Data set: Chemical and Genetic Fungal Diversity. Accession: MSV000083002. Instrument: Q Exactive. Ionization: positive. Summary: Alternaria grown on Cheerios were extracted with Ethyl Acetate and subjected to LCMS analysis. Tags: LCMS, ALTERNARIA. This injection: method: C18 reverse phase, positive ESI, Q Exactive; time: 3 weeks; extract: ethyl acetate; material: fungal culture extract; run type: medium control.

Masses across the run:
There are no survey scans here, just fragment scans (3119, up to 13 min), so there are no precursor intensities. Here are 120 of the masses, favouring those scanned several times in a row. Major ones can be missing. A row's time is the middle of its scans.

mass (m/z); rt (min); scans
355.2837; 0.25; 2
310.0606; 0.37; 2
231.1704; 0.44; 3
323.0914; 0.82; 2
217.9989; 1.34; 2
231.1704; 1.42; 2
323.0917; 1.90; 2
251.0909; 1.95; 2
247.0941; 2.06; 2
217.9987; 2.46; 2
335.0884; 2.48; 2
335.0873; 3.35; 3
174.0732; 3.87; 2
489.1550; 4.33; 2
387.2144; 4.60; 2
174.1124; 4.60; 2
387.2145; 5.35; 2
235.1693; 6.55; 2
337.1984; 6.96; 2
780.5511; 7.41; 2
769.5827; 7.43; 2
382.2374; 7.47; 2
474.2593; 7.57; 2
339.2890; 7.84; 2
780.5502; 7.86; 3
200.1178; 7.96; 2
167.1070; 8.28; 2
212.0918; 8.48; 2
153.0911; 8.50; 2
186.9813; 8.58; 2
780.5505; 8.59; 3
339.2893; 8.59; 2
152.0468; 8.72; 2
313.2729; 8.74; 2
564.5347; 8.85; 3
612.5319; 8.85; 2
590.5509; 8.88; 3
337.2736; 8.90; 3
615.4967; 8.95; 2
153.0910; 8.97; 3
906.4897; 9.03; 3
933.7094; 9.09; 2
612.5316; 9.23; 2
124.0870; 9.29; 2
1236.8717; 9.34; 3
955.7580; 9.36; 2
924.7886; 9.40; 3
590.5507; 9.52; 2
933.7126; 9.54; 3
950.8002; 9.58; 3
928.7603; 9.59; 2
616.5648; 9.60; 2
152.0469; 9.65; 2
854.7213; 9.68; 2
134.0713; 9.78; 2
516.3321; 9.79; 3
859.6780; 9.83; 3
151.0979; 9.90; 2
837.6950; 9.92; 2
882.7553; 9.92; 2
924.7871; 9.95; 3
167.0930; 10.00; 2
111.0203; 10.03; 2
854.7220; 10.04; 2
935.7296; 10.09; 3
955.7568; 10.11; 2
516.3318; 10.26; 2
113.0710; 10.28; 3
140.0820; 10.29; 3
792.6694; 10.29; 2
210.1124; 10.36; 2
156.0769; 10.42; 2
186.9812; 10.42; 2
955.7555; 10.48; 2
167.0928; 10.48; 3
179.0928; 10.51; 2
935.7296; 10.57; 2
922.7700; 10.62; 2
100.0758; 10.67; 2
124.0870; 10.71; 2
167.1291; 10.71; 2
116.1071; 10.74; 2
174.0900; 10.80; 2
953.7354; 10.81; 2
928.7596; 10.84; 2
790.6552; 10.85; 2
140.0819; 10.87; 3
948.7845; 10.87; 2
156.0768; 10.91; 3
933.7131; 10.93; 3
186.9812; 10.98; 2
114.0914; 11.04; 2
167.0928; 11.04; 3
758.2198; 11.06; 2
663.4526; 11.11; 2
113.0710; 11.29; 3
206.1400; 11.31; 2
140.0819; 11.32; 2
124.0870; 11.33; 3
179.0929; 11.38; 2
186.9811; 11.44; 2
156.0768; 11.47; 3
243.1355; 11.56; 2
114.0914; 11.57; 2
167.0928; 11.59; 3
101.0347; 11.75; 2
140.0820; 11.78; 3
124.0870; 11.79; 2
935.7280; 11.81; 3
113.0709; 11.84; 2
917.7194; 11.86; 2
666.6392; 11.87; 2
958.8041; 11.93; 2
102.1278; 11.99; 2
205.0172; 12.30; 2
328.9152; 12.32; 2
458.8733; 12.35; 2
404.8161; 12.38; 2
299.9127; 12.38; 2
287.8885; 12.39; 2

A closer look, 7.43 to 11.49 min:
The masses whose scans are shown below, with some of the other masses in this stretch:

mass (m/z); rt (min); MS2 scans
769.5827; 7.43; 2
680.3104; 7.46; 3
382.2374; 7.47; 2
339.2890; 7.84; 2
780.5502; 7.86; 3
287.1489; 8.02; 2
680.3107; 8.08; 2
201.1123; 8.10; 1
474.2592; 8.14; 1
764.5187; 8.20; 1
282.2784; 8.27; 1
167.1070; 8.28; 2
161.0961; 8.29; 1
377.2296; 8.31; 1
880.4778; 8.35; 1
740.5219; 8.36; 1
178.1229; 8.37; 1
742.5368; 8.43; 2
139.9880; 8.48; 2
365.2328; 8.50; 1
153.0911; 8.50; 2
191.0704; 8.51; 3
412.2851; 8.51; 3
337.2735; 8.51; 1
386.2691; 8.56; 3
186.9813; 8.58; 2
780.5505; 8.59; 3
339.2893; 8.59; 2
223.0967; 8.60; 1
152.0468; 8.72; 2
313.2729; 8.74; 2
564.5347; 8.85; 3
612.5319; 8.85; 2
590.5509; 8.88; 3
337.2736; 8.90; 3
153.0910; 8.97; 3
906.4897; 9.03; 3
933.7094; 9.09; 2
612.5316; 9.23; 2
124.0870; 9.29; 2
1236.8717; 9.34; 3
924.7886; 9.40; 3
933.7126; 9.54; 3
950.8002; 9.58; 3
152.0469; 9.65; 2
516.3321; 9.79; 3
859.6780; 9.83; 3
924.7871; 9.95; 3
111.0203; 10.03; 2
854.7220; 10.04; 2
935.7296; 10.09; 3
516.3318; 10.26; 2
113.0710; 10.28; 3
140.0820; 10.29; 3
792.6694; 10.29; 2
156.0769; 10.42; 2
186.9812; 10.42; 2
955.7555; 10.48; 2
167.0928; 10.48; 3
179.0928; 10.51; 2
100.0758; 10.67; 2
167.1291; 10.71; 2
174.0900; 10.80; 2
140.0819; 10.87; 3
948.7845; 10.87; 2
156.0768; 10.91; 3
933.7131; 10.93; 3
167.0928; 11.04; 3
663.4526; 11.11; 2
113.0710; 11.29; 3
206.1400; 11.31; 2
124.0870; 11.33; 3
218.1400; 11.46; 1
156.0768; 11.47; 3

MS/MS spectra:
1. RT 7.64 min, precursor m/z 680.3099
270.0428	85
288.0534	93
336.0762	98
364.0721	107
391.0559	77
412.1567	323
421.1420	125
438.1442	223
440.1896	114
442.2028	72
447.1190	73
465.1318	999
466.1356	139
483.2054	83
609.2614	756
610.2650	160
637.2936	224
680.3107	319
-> Level 4: C36H38FN9O4 | [M+H]+.
Assigned peaks:
m/z 680.3107 C36H39FN9O4+ precursor
m/z 609.2614 C34H34FN6O4+ (loss of C2H5N3)
m/z 465.1318 C25H17N6O4+
m/z 288.0534 C12H7FN5O3+

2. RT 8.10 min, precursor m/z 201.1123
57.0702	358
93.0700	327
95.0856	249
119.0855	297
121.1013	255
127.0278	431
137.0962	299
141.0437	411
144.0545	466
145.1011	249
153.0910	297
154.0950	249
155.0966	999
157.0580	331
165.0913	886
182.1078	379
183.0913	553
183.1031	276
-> Ion formula probably C10H17O4+.

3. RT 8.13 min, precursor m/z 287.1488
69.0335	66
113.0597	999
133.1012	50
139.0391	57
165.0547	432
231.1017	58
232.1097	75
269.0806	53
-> Tentatively C=C(C)C(=O)OCCOCCOCCOC(=O)C(=C)C (C14H22O6, [M+H]+). Confidence 0.68.
Ranked candidates for C14H22O6 [M+H]+:
C=C(C)C(=O)OCCOCCOCCOC(=O)C(=C)C, p=0.68
something else, p=0.32
Assigned peaks:
m/z 139.0391 C7H7O3+
m/z 133.1012 C10H13+
m/z 113.0597 C6H9O2+
m/z 69.0335 C4H5O+

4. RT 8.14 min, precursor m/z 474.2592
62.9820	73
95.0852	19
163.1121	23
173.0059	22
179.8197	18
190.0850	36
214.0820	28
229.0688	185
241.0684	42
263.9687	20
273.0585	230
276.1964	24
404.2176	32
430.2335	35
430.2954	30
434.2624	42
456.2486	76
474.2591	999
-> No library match. No formula scored well. Precursor loses H2O to 456.2486. Fragments with one fitting formula: 163.1121 C11H15O+, 95.0852 C7H11+.

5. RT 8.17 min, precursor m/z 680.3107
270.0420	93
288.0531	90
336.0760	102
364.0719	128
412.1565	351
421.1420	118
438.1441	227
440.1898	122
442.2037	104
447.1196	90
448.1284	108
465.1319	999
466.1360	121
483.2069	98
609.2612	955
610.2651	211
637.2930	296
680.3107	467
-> C36H39FN9O4+ fits the precursor's mass; [M+H]+ of C36H38FN9O4. Structure not assigned.
Assigned peaks:
m/z 680.3107 C36H39FN9O4+ precursor
m/z 609.2612 C34H34FN6O4+ (loss of C2H5N3)
m/z 465.1319 C25H17N6O4+
m/z 288.0531 C12H7FN5O3+

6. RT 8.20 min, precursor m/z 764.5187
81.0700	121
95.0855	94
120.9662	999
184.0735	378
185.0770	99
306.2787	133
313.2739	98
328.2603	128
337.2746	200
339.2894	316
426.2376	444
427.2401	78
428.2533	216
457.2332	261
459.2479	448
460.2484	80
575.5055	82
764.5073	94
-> Ion formula probably C41H76NNaO8P+. Confidence 0.78.
Assigned peaks:
m/z 459.2479 C21H41NaO7P+
m/z 428.2533 C20H40NNaO5P+
m/z 426.2376 C20H38NNaO5P+
m/z 339.2894 C21H39O3+
m/z 337.2746 C21H37O3+
m/z 328.2603 C20H35NNaO+
m/z 313.2739 C19H37O3+
m/z 306.2787 C20H36NO+
m/z 95.0855 C7H11+
m/z 81.0700 C6H9+

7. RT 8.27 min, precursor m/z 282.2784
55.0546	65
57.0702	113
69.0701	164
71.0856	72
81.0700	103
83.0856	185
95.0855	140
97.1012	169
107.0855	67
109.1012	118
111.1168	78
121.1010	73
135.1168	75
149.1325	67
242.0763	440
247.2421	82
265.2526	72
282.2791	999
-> The ion is C18H36NO+. Confidence 0.99. Likely class: Fatty Acyls.
Assigned peaks:
m/z 282.2791 C18H36NO+ precursor
m/z 265.2526 C18H33O+ (loss of NH3)
m/z 247.2421 C18H31+ (loss of H2O + NH3)
m/z 149.1325 C11H17+
m/z 135.1168 C10H15+
m/z 121.1010 C9H13+
m/z 111.1168 C8H15+
m/z 109.1012 C8H13+
m/z 107.0855 C8H11+
m/z 97.1012 C7H13+
m/z 95.0855 C7H11+
m/z 83.0856 C6H11+
m/z 81.0700 C6H9+
m/z 71.0856 C5H11+
m/z 69.0701 C5H9+
m/z 57.0702 C4H9+
m/z 55.0546 C4H7+

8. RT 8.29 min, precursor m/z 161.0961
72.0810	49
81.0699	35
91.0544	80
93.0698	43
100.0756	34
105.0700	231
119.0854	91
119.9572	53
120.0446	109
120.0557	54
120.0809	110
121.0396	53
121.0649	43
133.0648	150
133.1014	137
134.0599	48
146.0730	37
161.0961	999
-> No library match. No formula scored well. Precursor loses CO to 133.1014, C2H4 to 133.0648, C2H2O to 119.0854. Fragments with one fitting formula: 133.1014 C10H13+, 121.0649 C8H9O+, 120.0809 C8H10N+, 120.0557 C6H6N3+, 119.0854 C9H11+, 105.0700 C8H9+, 93.0698 C7H9+, 91.0544 C7H7+, 81.0699 C6H9+.

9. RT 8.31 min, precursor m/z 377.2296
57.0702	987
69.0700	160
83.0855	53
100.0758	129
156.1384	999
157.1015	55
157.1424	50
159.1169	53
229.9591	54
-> Ion formula probably C20H34NaO5+. This ion alone may not settle the call. Confidence 0.81.
Assigned peaks:
m/z 159.1169 C12H15+
m/z 157.1015 C12H13+
m/z 83.0855 C6H11+
m/z 69.0700 C5H9+
m/z 57.0702 C4H9+

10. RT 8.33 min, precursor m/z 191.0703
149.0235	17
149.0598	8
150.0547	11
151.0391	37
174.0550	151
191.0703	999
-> Ion formula probably C11H11O3+. May be an in-source fragment.

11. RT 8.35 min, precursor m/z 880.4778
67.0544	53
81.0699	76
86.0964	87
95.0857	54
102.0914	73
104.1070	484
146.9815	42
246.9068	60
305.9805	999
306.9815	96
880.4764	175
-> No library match. No formula scored well. Fragments with one fitting formula: 104.1070 C5H14NO+, 102.0914 C5H12NO+, 95.0857 C7H11+, 86.0964 C5H12N+, 81.0699 C6H9+, 67.0544 C5H7+.

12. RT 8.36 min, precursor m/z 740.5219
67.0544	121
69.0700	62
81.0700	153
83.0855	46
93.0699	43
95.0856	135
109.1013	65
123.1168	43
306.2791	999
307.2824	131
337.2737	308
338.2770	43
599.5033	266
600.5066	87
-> Likely formula C41H74NO8P ([M+H]+, ion C41H75NO8P+). Confidence 0.99. Likely class: Glycerophospholipids.
Assigned peaks:
m/z 599.5033 C39H67O4+
m/z 337.2737 C21H37O3+
m/z 306.2791 C20H36NO+
m/z 123.1168 C9H15+
m/z 109.1013 C8H13+
m/z 95.0856 C7H11+
m/z 93.0699 C7H9+
m/z 83.0855 C6H11+
m/z 81.0700 C6H9+
m/z 69.0700 C5H9+
m/z 67.0544 C5H7+

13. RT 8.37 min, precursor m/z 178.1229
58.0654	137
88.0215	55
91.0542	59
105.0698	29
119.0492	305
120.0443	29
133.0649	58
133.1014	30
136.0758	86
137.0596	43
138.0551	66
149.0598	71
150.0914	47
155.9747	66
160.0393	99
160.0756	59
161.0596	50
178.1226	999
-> Ion formula probably C11H16NO+. Confidence 0.81.
Assigned peaks:
m/z 178.1226 C11H16NO+ precursor
m/z 150.0914 C9H12NO+ (loss of C2H4)
m/z 136.0758 C8H10NO+ (loss of C3H6)
m/z 133.1014 C10H13+ (loss of CH3NO)
m/z 133.0649 C9H9O+ (loss of C2H7N)
m/z 120.0443 C7H6NO+ (loss of C4H10)
m/z 119.0492 C8H7O+ (loss of C3H9N)
m/z 105.0698 C8H9+ (loss of C3H7NO)
m/z 91.0542 C7H7+ (loss of C4H9NO)
m/z 58.0654 C3H8N+

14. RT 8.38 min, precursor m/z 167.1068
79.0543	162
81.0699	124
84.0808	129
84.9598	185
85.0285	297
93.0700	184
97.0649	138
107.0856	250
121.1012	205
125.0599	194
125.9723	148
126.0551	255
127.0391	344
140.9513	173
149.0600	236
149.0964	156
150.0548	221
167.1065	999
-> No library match. No formula scored well. Precursor loses H2O to 149.0964, C3H6 to 125.0599, CH2O2 to 121.1012, C2H4O2 to 107.0856. Fragments with one fitting formula: 149.0964 C10H13O+, 125.0599 C7H9O2+, 121.1012 C9H13+, 107.0856 C8H11+, 97.0649 C6H9O+, 93.0700 C7H9+, 85.0285 C4H5O2+, 81.0699 C6H9+, 79.0543 C6H7+.

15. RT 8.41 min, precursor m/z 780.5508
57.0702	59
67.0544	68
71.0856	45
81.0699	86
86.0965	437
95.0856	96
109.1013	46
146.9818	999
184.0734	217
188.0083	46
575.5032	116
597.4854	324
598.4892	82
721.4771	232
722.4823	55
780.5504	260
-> Likely formula C42H80NO8P ([M+Na]+, ion C42H80NNaO8P+). Confidence 0.89.
Assigned peaks:
m/z 780.5504 C42H80NNaO8P+ precursor
m/z 721.4771 C39H71NaO8P+ (loss of C3H9N)
m/z 188.0083 C4H8NNaO4P+
m/z 146.9818 C2H5NaO4P+
m/z 109.1013 C8H13+
m/z 95.0856 C7H11+
m/z 86.0965 C5H12N+
m/z 81.0699 C6H9+
m/z 71.0856 C5H11+
m/z 67.0544 C5H7+
m/z 57.0702 C4H9+

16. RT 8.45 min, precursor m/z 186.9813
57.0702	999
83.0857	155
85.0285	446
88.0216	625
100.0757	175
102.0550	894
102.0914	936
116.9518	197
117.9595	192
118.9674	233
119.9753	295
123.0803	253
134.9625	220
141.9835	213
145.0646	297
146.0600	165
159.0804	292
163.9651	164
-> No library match. No formula scored well.

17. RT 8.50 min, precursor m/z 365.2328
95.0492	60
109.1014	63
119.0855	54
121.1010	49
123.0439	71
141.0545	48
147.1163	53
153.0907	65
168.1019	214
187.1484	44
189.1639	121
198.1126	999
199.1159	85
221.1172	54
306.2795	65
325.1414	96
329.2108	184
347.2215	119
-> Likely formula C21H32O5 ([M+H]+, ion C21H33O5+). Much of the strong signal is not assigned to this ion.

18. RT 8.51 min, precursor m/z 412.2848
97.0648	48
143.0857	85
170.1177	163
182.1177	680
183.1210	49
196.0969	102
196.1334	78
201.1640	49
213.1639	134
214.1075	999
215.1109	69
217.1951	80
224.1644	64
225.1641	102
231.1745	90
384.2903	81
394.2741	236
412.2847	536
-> The ion is C26H38NO3+. Confidence 0.99.
Assigned peaks:
m/z 412.2847 C26H38NO3+ precursor
m/z 394.2741 C26H36NO2+ (loss of H2O)
m/z 384.2903 C25H38NO2+ (loss of CO)
m/z 231.1745 C16H23O+
m/z 225.1641 C17H21+
m/z 224.1644 C13H22NO2+
m/z 217.1951 C16H25+
m/z 213.1639 C16H21+
m/z 201.1640 C15H21+
m/z 196.1334 C11H18NO2+
m/z 196.0969 C10H14NO3+
m/z 182.1177 C10H16NO2+
m/z 170.1177 C9H16NO2+
m/z 143.0857 C11H11+
m/z 97.0648 C6H9O+

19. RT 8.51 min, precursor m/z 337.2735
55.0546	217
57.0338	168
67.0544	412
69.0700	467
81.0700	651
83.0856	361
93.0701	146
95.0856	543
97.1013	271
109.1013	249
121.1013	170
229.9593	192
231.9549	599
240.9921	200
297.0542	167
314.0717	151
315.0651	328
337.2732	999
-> Probably MG 18:2, C21H38O4, as [M+H-H2O]+. Confidence 0.73.
Assigned peaks:
m/z 337.2732 C21H37O3+ precursor
m/z 121.1013 C9H13+
m/z 109.1013 C8H13+
m/z 97.1013 C7H13+
m/z 95.0856 C7H11+
m/z 93.0701 C7H9+
m/z 83.0856 C6H11+
m/z 81.0700 C6H9+
m/z 69.0700 C5H9+
m/z 67.0544 C5H7+
m/z 57.0338 C3H5O+
m/z 55.0546 C4H7+

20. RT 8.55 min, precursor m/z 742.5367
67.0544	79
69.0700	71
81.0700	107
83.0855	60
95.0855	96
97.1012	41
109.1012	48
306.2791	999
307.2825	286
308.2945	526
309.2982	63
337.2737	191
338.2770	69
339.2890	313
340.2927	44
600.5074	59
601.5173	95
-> [M+H]+ of C41H76NO8P; a weak lead is LNAPE 18:1/N-18:2, CCCCCC=CCC=CCCCCCCCC(=O)NCCOP(=O)(O)OCC(O)COC(=O)CCCCCCCC=CCCCCCCCC or something close to it. Confidence 0.56.
Assigned peaks:
m/z 601.5173 C39H69O4+
m/z 339.2890 C21H39O3+
m/z 337.2737 C21H37O3+
m/z 308.2945 C20H38NO+
m/z 306.2791 C20H36NO+
m/z 109.1012 C8H13+
m/z 97.1012 C7H13+
m/z 95.0855 C7H11+
m/z 83.0855 C6H11+
m/z 81.0700 C6H9+
m/z 69.0700 C5H9+
m/z 67.0544 C5H7+

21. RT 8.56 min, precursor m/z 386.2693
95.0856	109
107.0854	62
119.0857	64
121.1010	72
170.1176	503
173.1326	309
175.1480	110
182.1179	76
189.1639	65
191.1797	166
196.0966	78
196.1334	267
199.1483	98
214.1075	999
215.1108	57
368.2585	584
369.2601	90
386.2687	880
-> Likely formula C24H35NO3 ([M+H]+, ion C24H36NO3+). Confidence 0.91.
Assigned peaks:
m/z 386.2687 C24H36NO3+ precursor
m/z 368.2585 C24H34NO2+ (loss of H2O)
m/z 199.1483 C15H19+
m/z 196.1334 C11H18NO2+
m/z 196.0966 C10H14NO3+
m/z 191.1797 C14H23+
m/z 189.1639 C14H21+
m/z 182.1179 C10H16NO2+
m/z 175.1480 C13H19+
m/z 173.1326 C13H17+
m/z 170.1176 C9H16NO2+
m/z 121.1010 C9H13+
m/z 119.0857 C9H11+
m/z 107.0854 C8H11+
m/z 95.0856 C7H11+

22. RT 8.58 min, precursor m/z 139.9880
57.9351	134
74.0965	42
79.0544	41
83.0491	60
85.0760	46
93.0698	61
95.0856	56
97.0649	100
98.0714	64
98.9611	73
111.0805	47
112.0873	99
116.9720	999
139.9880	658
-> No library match. No formula scored well.

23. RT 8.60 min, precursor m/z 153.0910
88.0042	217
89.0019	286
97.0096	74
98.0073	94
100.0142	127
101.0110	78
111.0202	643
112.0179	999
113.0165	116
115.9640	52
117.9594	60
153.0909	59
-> The ion is C9H13O2+. This scan alone may not settle the call. Much of the strong signal is not assigned to this ion.

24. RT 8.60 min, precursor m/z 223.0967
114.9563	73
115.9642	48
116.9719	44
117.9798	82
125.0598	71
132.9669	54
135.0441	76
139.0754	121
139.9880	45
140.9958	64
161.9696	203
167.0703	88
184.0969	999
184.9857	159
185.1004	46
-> The ion is C12H15O4+. This scan alone may not settle the call. Much of the strong signal is not assigned to this ion.

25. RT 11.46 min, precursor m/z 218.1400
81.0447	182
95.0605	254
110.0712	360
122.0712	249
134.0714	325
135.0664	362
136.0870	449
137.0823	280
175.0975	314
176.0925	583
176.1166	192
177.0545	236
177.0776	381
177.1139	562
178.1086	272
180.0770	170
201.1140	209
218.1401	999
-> Ion formula probably C11H16N5+. Confidence 0.81.
Assigned peaks:
m/z 218.1401 C11H16N5+ precursor
m/z 201.1140 C11H13N4+ (loss of NH3)
m/z 178.1086 C8H12N5+ (loss of C3H4)
m/z 176.0925 C8H10N5+ (loss of C3H6)
m/z 175.0975 C9H11N4+ (loss of C2H5N)
m/z 137.0823 C6H9N4+ (loss of C5H7N)
m/z 136.0870 C7H10N3+ (loss of C4H6N2)
m/z 135.0664 C6H7N4+ (loss of C5H9N)
m/z 134.0714 C7H8N3+ (loss of C4H8N2)
m/z 122.0712 C6H8N3+ (loss of C5H8N2)
m/z 110.0712 C5H8N3+
m/z 95.0605 C5H7N2+
m/z 81.0447 C4H5N2+

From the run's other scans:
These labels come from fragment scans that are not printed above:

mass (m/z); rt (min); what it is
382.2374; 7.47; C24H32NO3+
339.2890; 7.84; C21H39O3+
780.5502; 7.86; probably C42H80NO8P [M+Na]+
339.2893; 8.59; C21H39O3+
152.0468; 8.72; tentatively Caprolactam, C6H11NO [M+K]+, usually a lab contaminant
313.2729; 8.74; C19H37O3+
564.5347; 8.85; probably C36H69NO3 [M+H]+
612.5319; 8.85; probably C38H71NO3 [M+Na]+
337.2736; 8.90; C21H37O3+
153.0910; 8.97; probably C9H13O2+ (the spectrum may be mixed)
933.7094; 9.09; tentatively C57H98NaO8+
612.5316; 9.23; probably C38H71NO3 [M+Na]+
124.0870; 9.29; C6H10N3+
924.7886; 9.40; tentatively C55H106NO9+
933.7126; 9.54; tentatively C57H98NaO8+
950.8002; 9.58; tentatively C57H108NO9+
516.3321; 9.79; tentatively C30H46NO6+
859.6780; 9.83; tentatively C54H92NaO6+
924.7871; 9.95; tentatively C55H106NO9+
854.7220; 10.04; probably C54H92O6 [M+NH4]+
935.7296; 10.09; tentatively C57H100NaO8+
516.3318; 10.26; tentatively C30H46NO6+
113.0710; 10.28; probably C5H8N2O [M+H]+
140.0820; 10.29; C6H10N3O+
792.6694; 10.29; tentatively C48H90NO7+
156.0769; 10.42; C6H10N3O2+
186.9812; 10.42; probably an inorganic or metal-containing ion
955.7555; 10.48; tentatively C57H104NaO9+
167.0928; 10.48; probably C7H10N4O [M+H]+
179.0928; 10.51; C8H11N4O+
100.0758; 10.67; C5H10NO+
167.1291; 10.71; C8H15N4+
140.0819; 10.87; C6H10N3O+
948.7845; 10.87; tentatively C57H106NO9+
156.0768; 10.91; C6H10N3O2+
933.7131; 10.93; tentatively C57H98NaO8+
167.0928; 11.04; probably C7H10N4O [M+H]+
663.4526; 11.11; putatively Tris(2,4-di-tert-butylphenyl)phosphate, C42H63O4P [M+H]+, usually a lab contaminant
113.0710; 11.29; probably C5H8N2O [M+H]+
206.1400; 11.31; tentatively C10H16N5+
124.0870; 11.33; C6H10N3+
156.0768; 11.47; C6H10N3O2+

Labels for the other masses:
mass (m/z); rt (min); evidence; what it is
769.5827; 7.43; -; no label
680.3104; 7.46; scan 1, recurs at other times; probably C36H38FN9O4 [M+H]+ (perhaps background, or a peak's tail)
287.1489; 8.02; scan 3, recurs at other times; tentatively C=C(C)C(=O)OCCOCCOCCOC(=O)C(=C)C, C14H22O6 [M+H]+, usually a lab contaminant (perhaps background, or a peak's tail)
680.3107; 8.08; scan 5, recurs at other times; probably C36H38FN9O4 [M+H]+ (perhaps background, or a peak's tail)
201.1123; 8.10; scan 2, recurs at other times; tentatively C10H17O4+ (perhaps background, or a peak's tail)
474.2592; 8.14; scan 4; no label
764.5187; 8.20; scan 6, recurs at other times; tentatively C41H76NNaO8P+ (perhaps background, or a peak's tail)
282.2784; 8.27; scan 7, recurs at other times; C18H36NO+ (perhaps background, or a peak's tail)
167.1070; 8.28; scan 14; no label
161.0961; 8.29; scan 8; no label
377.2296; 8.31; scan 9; tentatively C20H34NaO5+
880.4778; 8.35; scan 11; no label
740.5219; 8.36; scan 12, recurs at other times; probably C41H74NO8P [M+H]+ (perhaps background, or a peak's tail)
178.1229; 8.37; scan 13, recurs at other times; tentatively C11H16NO+ (perhaps background, or a peak's tail)
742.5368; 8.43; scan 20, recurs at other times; tentatively LNAPE 18:1/N-18:2 or an isomer, C41H76NO8P [M+H]+ (perhaps background, or a peak's tail)
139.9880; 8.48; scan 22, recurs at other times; no label (perhaps background, or a peak's tail)
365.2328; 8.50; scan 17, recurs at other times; probably C21H32O5 [M+H]+ (the spectrum may be mixed) (perhaps background, or a peak's tail)
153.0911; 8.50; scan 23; probably C9H13O2+ (the spectrum may be mixed)
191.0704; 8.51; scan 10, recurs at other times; tentatively C11H11O3+ (perhaps background, or a peak's tail)
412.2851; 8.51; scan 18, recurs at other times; C26H38NO3+ (perhaps background, or a peak's tail)
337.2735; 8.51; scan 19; likely MG 18:2, C21H38O4 [M+H-H2O]+
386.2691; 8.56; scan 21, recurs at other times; probably C24H35NO3 [M+H]+ (perhaps background, or a peak's tail)
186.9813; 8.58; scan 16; no label
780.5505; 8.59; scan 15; probably C42H80NO8P [M+Na]+
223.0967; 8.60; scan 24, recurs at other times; probably C12H15O4+ (the spectrum may be mixed) (perhaps background, or a peak's tail)
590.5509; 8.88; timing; probably [M+H]+ of the molecule that gives 612.5319 (C38H71NO3)
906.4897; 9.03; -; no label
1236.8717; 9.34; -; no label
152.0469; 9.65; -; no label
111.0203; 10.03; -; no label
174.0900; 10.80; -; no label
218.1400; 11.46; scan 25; tentatively C11H16N5+

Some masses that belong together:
- At 8.85 min, 2 masses probably come from one molecule, C38H71NO3: 612.5319 [M+Na]+ and 590.5509 [M+H]+.